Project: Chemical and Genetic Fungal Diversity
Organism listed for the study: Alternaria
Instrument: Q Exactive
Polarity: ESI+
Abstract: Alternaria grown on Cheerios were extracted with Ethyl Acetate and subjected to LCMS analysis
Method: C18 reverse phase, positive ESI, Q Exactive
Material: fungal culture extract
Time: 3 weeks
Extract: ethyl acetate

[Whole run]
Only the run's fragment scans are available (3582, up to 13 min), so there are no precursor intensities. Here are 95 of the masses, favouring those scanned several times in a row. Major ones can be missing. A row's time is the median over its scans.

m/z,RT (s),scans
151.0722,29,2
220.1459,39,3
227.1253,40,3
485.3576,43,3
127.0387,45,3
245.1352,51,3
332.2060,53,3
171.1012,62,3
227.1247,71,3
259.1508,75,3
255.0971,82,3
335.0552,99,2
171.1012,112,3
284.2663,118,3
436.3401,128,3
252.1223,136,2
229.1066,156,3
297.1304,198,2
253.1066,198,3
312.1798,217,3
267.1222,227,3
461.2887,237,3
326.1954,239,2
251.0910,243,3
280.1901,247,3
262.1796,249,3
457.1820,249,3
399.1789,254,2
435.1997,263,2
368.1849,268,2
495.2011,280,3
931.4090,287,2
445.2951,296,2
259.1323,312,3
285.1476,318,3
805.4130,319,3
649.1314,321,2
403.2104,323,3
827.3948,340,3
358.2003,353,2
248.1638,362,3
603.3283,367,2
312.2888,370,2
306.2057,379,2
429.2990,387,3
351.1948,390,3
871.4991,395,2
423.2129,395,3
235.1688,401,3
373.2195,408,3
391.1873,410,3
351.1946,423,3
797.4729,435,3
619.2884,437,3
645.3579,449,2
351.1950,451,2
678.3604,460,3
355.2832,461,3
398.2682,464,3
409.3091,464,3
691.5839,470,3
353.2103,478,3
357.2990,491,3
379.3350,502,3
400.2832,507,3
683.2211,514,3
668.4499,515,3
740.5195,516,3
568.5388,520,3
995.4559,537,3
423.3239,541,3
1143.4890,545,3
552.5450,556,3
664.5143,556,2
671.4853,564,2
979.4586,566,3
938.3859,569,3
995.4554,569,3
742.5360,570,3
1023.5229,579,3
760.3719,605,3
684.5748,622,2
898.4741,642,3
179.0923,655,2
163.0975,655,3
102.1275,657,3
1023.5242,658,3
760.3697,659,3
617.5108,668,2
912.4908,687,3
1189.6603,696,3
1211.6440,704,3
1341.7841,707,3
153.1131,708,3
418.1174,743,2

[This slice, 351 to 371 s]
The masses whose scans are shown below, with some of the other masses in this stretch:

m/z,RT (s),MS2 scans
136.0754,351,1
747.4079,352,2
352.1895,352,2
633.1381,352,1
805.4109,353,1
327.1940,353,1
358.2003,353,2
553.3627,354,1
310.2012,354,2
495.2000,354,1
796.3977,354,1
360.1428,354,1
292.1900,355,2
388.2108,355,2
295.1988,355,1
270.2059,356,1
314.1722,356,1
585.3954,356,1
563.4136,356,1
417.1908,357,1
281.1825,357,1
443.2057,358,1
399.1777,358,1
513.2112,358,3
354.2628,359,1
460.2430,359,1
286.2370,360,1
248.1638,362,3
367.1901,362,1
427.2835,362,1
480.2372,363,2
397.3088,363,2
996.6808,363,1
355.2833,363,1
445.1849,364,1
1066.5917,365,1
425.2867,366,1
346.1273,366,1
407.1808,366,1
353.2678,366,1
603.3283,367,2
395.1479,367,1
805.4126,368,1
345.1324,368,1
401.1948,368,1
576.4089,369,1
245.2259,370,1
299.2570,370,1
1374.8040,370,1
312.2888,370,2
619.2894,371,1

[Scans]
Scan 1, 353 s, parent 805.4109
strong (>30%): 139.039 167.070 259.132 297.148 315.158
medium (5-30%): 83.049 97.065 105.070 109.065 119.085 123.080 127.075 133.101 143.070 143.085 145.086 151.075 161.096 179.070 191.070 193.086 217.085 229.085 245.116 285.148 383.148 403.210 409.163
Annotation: Ion formula probably C46H61O12+. Another ion of the same compound would help confirm this.
Peak assignments: 83.049 = C5H7O+ | 97.065 = C6H9O+ | 105.070 = C8H9+ | 109.065 = C7H9O+ | 119.085 = C9H11+ | 123.080 = C8H11O+ | 127.075 = C7H11O2+ | 133.101 = C10H13+ | 139.039 = C7H7O3+ | 143.070 = C7H11O3+ | 143.085 = C11H11+ | 145.086 = C7H13O3+ | 151.075 = C9H11O2+ | 161.096 = C11H13O+ | 167.070 = C9H11O3+ | 179.070 = C10H11O3+ | 191.070 = C11H11O3+ | 193.086 = C11H13O3+ | 217.085 = C13H13O3+ | 229.085 = C14H13O3+ | 259.132 = C16H19O3+ | 285.148 = C18H21O3+ | 297.148 = C19H21O3+ | 315.158 = C19H23O4+ | 383.148 = C22H23O6+ | 403.210 = C23H31O6+ | 409.163 = C24H25O6+

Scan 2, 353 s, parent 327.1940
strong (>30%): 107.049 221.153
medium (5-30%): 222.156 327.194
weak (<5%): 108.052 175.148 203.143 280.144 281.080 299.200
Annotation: Ion formula probably C21H27O3+. A better scan would help confirm this.
Peak assignments: 107.049 = C7H7O+ | 221.153 = C14H21O2+ | 327.194 = C21H27O3+ (precursor)

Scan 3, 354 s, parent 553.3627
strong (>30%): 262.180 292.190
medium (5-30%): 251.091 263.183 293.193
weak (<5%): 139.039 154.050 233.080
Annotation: Ion formula probably C33H49N2O5+.
Peak assignments: 251.091 = C13H15O5+ | 262.180 = C16H24NO2+ | 292.190 = C17H26NO3+

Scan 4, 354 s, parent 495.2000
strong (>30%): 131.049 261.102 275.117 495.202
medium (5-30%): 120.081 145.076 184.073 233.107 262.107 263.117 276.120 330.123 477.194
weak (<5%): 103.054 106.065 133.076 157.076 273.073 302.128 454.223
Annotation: Ion C29H27N4O4+, likely [M+H]+ of C29H26N4O4; structure open.
Peak assignments: 120.081 = C8H10N+ | 131.049 = C9H7O+ | 145.076 = C9H9N2+ | 233.107 = C16H13N2+ | 261.102 = C17H13N2O+ | 263.117 = C17H15N2O+ | 275.117 = C18H15N2O+ | 330.123 = C20H16N3O2+ | 495.202 = C29H27N4O4+ (precursor)

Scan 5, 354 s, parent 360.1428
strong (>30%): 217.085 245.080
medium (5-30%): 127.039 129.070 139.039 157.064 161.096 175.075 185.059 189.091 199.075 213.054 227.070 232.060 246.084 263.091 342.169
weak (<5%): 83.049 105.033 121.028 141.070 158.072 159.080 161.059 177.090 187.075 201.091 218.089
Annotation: Ion formula probably C19H22NO6+.
Peak assignments: 105.033 = C7H5O+ | 121.028 = C7H5O2+ | 127.039 = C6H7O3+ | 129.070 = C10H9+ | 139.039 = C7H7O3+ | 157.064 = C11H9O+ | 161.059 = C10H9O2+ | 161.096 = C11H13O+ | 175.075 = C11H11O2+ | 185.059 = C12H9O2+ | 189.091 = C12H13O2+ | 199.075 = C13H11O2+ | 213.054 = C13H9O3+ | 217.085 = C13H13O3+ | 227.070 = C14H11O3+ | 232.060 = C12H10NO4+ | 245.080 = C14H13O4+ | 263.091 = C14H15O5+ (C5H7NO lost)

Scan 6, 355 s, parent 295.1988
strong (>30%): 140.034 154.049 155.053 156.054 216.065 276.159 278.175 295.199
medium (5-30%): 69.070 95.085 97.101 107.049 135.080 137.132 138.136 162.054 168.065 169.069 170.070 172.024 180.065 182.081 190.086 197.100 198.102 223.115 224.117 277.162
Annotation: Small ions: 137.132 C10H17+, 97.101 C7H13+, 95.085 C7H11+, 69.070 C5H9+. No formula scored well. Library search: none.

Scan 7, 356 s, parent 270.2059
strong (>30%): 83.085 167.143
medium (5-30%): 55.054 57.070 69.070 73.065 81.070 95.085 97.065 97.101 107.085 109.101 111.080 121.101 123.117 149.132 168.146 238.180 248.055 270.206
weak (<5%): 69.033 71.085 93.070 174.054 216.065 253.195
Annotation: Ion formula C15H28NO3+; adduct and structure open.
Peak assignments: 55.054 = C4H7+ | 57.070 = C4H9+ | 69.070 = C5H9+ | 73.065 = C4H9O+ | 81.070 = C6H9+ | 83.085 = C6H11+ | 95.085 = C7H11+ | 97.065 = C6H9O+ | 97.101 = C7H13+ | 107.085 = C8H11+ | 109.101 = C8H13+ | 111.080 = C7H11O+ | 121.101 = C9H13+ | 123.117 = C9H15+ | 149.132 = C11H17+ | 167.143 = C11H19O+ | 238.180 = C14H24NO2+ (CH4O lost) | 270.206 = C15H28NO3+ (precursor)

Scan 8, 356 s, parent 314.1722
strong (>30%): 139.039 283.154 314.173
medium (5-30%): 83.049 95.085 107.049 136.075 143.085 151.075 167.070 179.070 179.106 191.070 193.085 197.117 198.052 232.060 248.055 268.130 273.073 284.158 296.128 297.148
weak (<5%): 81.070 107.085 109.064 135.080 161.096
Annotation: Ion C17H25NNaO3+, likely [M+Na]+ of C17H25NO3; structure open.
Candidates for C17H25NO3 [M+Na]+, with the chance of each: Chromenopyridin A, COn1ccc2c(c1=O)C1C(C)CC(C)CC1(C)C(C)O2: 9% | CON1C=CC23CC(C)CCC2OC2=C3C(CC(O)C2)C1: 9% | not listed: 82%
Peak assignments: 81.070 = C6H9+ | 83.049 = C5H7O+ | 95.085 = C7H11+ | 107.049 = C7H7O+ | 107.085 = C8H11+ | 109.064 = C7H9O+ | 135.080 = C9H11O+ | 136.075 = C8H10NO+ | 139.039 = C7H7O3+ | 143.085 = C11H11+ | 151.075 = C9H11O2+ | 161.096 = C11H13O+ | 167.070 = C9H11O3+ | 179.070 = C10H11O3+ | 179.106 = C11H15O2+ | 191.070 = C11H11O3+ | 193.085 = C11H13O3+ | 197.117 = C11H17O3+ | 198.052 = C10H9NNaO2+ | 268.130 = C15H19NNaO2+ (C2H6O lost) | 283.154 = C16H22NNaO2+• | 314.173 = C17H25NNaO3+ (precursor)

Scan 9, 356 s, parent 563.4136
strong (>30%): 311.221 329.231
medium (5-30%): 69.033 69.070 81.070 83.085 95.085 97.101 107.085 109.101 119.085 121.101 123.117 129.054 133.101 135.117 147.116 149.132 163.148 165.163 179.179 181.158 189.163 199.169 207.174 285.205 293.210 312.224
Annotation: Ion formula probably C30H59O9+. Another ion of the same compound would help confirm this.
Peak assignments: 69.033 = C4H5O+ | 69.070 = C5H9+ | 81.070 = C6H9+ | 83.085 = C6H11+ | 95.085 = C7H11+ | 97.101 = C7H13+ | 107.085 = C8H11+ | 109.101 = C8H13+ | 119.085 = C9H11+ | 121.101 = C9H13+ | 123.117 = C9H15+ | 129.054 = C6H9O3+ | 133.101 = C10H13+ | 135.117 = C10H15+ | 147.116 = C11H15+ | 149.132 = C11H17+ | 163.148 = C12H19+ | 165.163 = C12H21+ | 179.179 = C13H23+ | 181.158 = C12H21O+ | 189.163 = C14H21+ | 199.169 = C12H23O2+ | 207.174 = C14H23O+ | 285.205 = C16H29O4+ | 293.210 = C18H29O3+ | 329.231 = C18H33O5+

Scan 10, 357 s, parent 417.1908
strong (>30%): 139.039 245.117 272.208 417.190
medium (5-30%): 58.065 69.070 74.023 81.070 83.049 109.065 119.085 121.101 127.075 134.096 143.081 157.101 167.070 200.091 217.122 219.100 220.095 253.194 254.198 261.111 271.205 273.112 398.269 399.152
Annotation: Ion formula probably C23H29O7+. A better scan would help confirm this.
Peak assignments: 69.070 = C5H9+ | 81.070 = C6H9+ | 83.049 = C5H7O+ | 109.065 = C7H9O+ | 119.085 = C9H11+ | 121.101 = C9H13+ | 127.075 = C7H11O2+ | 139.039 = C7H7O3+ | 157.101 = C12H13+ | 167.070 = C9H11O3+ | 217.122 = C14H17O2+ | 219.100 = C13H15O3+ | 245.117 = C15H17O3+ | 253.194 = C19H25+ | 261.111 = C15H17O4+ | 271.205 = C19H27O+ | 273.112 = C16H17O4+ | 417.190 = C23H29O7+ (precursor)

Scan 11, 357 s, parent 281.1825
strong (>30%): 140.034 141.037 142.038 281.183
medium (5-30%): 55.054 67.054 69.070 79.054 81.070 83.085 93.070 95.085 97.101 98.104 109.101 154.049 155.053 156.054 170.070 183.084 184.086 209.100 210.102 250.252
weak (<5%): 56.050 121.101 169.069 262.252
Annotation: Small ions: 109.101 C8H13+, 97.101 C7H13+, 95.085 C7H11+, 83.085 C6H11+, 81.070 C6H9+, 79.054 C6H7+, 69.070 C5H9+, 67.054 C5H7+, 56.050 C3H6N+, 55.054 C4H7+. No formula scored well. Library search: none.

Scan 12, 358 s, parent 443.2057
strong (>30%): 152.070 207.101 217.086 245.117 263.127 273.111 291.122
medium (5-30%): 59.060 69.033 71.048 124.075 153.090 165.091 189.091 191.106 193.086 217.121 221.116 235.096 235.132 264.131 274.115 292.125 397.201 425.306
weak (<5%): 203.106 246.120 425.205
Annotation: Ion formula probably C25H31O7+.
Peak assignments: 69.033 = C4H5O+ | 71.048 = C4H7O+ | 153.090 = C9H13O2+ | 165.091 = C10H13O2+ | 189.091 = C12H13O2+ | 191.106 = C12H15O2+ | 193.086 = C11H13O3+ | 203.106 = C13H15O2+ | 207.101 = C12H15O3+ | 217.086 = C13H13O3+ | 217.121 = C14H17O2+ | 221.116 = C13H17O3+ | 235.096 = C13H15O4+ | 235.132 = C14H19O3+ | 245.117 = C15H17O3+ | 263.127 = C15H19O4+ | 273.111 = C16H17O4+ | 291.122 = C16H19O5+ | 397.201 = C24H29O5+ (CH2O2 lost)

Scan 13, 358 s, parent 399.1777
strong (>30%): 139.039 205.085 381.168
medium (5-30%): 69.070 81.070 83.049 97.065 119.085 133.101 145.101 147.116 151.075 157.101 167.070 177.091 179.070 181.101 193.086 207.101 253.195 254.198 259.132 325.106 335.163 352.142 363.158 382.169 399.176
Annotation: Mass differences fit H2O to 381.168, 2 H2O to 363.158, CH2O2 + H2O to 335.163. Ranked ion formulas (unconfirmed): C23H27O6+, score 0.85. Assuming C23H27O6+: assigned ions: 381.168 C23H25O5+, 363.158 C23H23O4+, 335.163 C22H23O3+, 325.106 C19H17O5+, 259.132 C16H19O3+, 253.195 C19H25+, 207.101 C12H15O3+, 205.085 C12H13O3+, 193.086 C11H13O3+, 181.101 C14H13+, 179.070 C10H11O3+, 177.091 C11H13O2+, 167.070 C9H11O3+, 157.101 C12H13+, 151.075 C9H11O2+, 147.116 C11H15+, 145.101 C11H13+, 139.039 C7H7O3+, 133.101 C10H13+, 119.085 C9H11+, 97.065 C6H9O+, 83.049 C5H7O+, 81.070 C6H9+, 69.070 C5H9+. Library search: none.

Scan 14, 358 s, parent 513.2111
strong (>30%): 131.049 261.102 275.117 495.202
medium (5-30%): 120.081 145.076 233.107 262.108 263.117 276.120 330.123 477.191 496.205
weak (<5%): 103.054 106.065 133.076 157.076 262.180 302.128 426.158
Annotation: Ion C29H29N4O5+, likely [M+H]+ of C29H28N4O5; structure open.
Peak assignments: 120.081 = C8H10N+ | 131.049 = C9H7O+ | 145.076 = C9H9N2+ | 233.107 = C16H13N2+ | 261.102 = C17H13N2O+ | 263.117 = C17H15N2O+ | 275.117 = C18H15N2O+ | 330.123 = C20H16N3O2+ | 477.191 = C29H25N4O3+ (2 H2O lost) | 495.202 = C29H27N4O4+ (H2O lost)

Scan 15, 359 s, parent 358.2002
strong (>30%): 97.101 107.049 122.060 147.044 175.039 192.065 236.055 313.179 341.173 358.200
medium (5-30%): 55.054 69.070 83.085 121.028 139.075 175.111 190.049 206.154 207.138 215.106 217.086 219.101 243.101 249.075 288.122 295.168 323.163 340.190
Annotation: Ion formula C21H28NO4+; adduct and structure open.
Peak assignments: 55.054 = C4H7+ | 69.070 = C5H9+ | 83.085 = C6H11+ | 97.101 = C7H13+ | 107.049 = C7H7O+ | 121.028 = C7H5O2+ | 122.060 = C7H8NO+ | 139.075 = C8H11O2+ | 147.044 = C9H7O2+ | 175.039 = C10H7O3+ | 175.111 = C12H15O+ | 190.049 = C10H8NO3+ | 192.065 = C10H10NO3+ | 206.154 = C13H20NO+ | 207.138 = C13H19O2+ | 215.106 = C14H15O2+ | 217.086 = C13H13O3+ | 219.101 = C13H15O3+ | 243.101 = C15H15O3+ | 288.122 = C16H18NO4+ (C5H10 lost) | 295.168 = C20H23O2+ (CH5NO2 lost) | 313.179 = C20H25O3+ (CH3NO lost) | 323.163 = C21H23O3+ (H2O + NH3 lost) | 340.190 = C21H26NO3+ (H2O lost) | 341.173 = C21H25O4+ (NH3 lost) | 358.200 = C21H28NO4+ (precursor)

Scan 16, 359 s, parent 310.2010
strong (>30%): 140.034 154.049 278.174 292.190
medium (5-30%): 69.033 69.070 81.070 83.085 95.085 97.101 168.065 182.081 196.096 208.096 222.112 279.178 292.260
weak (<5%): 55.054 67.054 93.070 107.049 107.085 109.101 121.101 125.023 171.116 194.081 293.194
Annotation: Ion formula C17H28NO4+; adduct and structure open.
Peak assignments: 55.054 = C4H7+ | 67.054 = C5H7+ | 69.033 = C4H5O+ | 69.070 = C5H9+ | 81.070 = C6H9+ | 83.085 = C6H11+ | 95.085 = C7H11+ | 97.101 = C7H13+ | 109.101 = C8H13+ | 121.101 = C9H13+ | 125.023 = C6H5O3+ | 140.034 = C6H6NO3+ | 154.049 = C7H8NO3+ | 168.065 = C8H10NO3+ | 182.081 = C9H12NO3+ | 196.096 = C10H14NO3+ | 208.096 = C11H14NO3+ | 222.112 = C12H16NO3+ (C5H12O lost) | 278.174 = C16H24NO3+ (CH4O lost) | 292.190 = C17H26NO3+ (H2O lost)

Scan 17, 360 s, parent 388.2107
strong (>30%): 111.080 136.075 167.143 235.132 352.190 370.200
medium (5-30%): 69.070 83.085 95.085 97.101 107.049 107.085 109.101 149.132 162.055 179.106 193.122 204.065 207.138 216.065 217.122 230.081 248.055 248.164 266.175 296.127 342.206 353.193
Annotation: Ion formula C22H30NO5+; adduct and structure open.
Peak assignments: 69.070 = C5H9+ | 83.085 = C6H11+ | 95.085 = C7H11+ | 97.101 = C7H13+ | 107.049 = C7H7O+ | 107.085 = C8H11+ | 109.101 = C8H13+ | 111.080 = C7H11O+ | 136.075 = C8H10NO+ | 149.132 = C11H17+ | 162.055 = C9H8NO2+ | 167.143 = C11H19O+ | 179.106 = C11H15O2+ | 193.122 = C12H17O2+ | 204.065 = C11H10NO3+ | 207.138 = C13H19O2+ | 216.065 = C12H10NO3+ | 217.122 = C14H17O2+ | 230.081 = C13H12NO3+ | 235.132 = C14H19O3+ | 248.055 = C12H10NO5+ | 248.164 = C15H22NO2+ | 266.175 = C15H24NO3+ | 342.206 = C21H28NO3+ (CH2O2 lost) | 352.190 = C22H26NO3+ (2 H2O lost) | 370.200 = C22H28NO4+ (H2O lost)

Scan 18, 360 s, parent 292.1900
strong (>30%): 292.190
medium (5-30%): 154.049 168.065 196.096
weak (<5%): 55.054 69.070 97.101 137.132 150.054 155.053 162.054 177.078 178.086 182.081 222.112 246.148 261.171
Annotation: Ion formula C17H26NO3+; adduct and structure open.
Peak assignments: 97.101 = C7H13+ | 137.132 = C10H17+ | 150.054 = C8H8NO2+ | 154.049 = C7H8NO3+ | 162.054 = C9H8NO2+ | 168.065 = C8H10NO3+ | 177.078 = C10H11NO2+• | 178.086 = C10H12NO2+ | 182.081 = C9H12NO3+ | 196.096 = C10H14NO3+ (C7H12 lost) | 222.112 = C12H16NO3+ (C5H10 lost) | 292.190 = C17H26NO3+ (precursor)

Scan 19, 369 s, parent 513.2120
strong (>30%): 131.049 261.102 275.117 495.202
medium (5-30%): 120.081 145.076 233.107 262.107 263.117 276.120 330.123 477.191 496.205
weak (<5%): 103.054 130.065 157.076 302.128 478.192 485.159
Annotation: Ion C29H29N4O5+, likely [M+H]+ of C29H28N4O5; structure open.
Peak assignments: 120.081 = C8H10N+ | 131.049 = C9H7O+ | 145.076 = C9H9N2+ | 233.107 = C16H13N2+ | 261.102 = C17H13N2O+ | 263.117 = C17H15N2O+ | 275.117 = C18H15N2O+ | 330.123 = C20H16N3O2+ | 477.191 = C29H25N4O3+ (2 H2O lost) | 495.202 = C29H27N4O4+ (H2O lost)

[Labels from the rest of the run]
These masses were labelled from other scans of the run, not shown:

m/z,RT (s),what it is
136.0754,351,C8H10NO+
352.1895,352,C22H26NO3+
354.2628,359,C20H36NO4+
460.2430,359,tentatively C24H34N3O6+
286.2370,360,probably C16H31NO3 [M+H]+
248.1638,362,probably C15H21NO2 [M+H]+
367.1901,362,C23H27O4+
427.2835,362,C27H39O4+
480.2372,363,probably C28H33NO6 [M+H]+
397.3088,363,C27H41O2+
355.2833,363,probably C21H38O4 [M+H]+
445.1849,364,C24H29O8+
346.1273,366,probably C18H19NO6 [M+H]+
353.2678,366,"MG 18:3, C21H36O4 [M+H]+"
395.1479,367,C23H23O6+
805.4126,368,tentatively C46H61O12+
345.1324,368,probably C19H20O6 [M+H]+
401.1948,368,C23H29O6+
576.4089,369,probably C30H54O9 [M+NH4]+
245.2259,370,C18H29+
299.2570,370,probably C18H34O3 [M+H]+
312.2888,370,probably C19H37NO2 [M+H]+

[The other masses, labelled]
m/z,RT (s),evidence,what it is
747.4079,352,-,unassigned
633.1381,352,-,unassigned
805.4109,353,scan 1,tentatively C46H61O12+
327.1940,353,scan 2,tentatively C21H27O3+
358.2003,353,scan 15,C21H28NO4+
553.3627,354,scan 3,tentatively C33H49N2O5+
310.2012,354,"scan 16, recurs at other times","C17H28NO4+ (perhaps background, or a peak's tail)"
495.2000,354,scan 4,probably C29H26N4O4 [M+H]+
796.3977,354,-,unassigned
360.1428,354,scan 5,tentatively C19H22NO6+
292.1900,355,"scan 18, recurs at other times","C17H26NO3+ (perhaps background, or a peak's tail)"
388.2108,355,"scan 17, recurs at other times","C22H30NO5+ (perhaps background, or a peak's tail)"
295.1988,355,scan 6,unassigned
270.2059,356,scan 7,C15H28NO3+
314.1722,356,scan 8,probably C17H25NO3 [M+Na]+
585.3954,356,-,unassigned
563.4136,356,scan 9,tentatively C30H59O9+
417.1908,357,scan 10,tentatively C23H29O7+
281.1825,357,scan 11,unassigned
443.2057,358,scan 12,tentatively C25H31O7+
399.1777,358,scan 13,unassigned
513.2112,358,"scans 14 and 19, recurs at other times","probably C29H28N4O5 [M+H]+ (perhaps background, or a peak's tail)"
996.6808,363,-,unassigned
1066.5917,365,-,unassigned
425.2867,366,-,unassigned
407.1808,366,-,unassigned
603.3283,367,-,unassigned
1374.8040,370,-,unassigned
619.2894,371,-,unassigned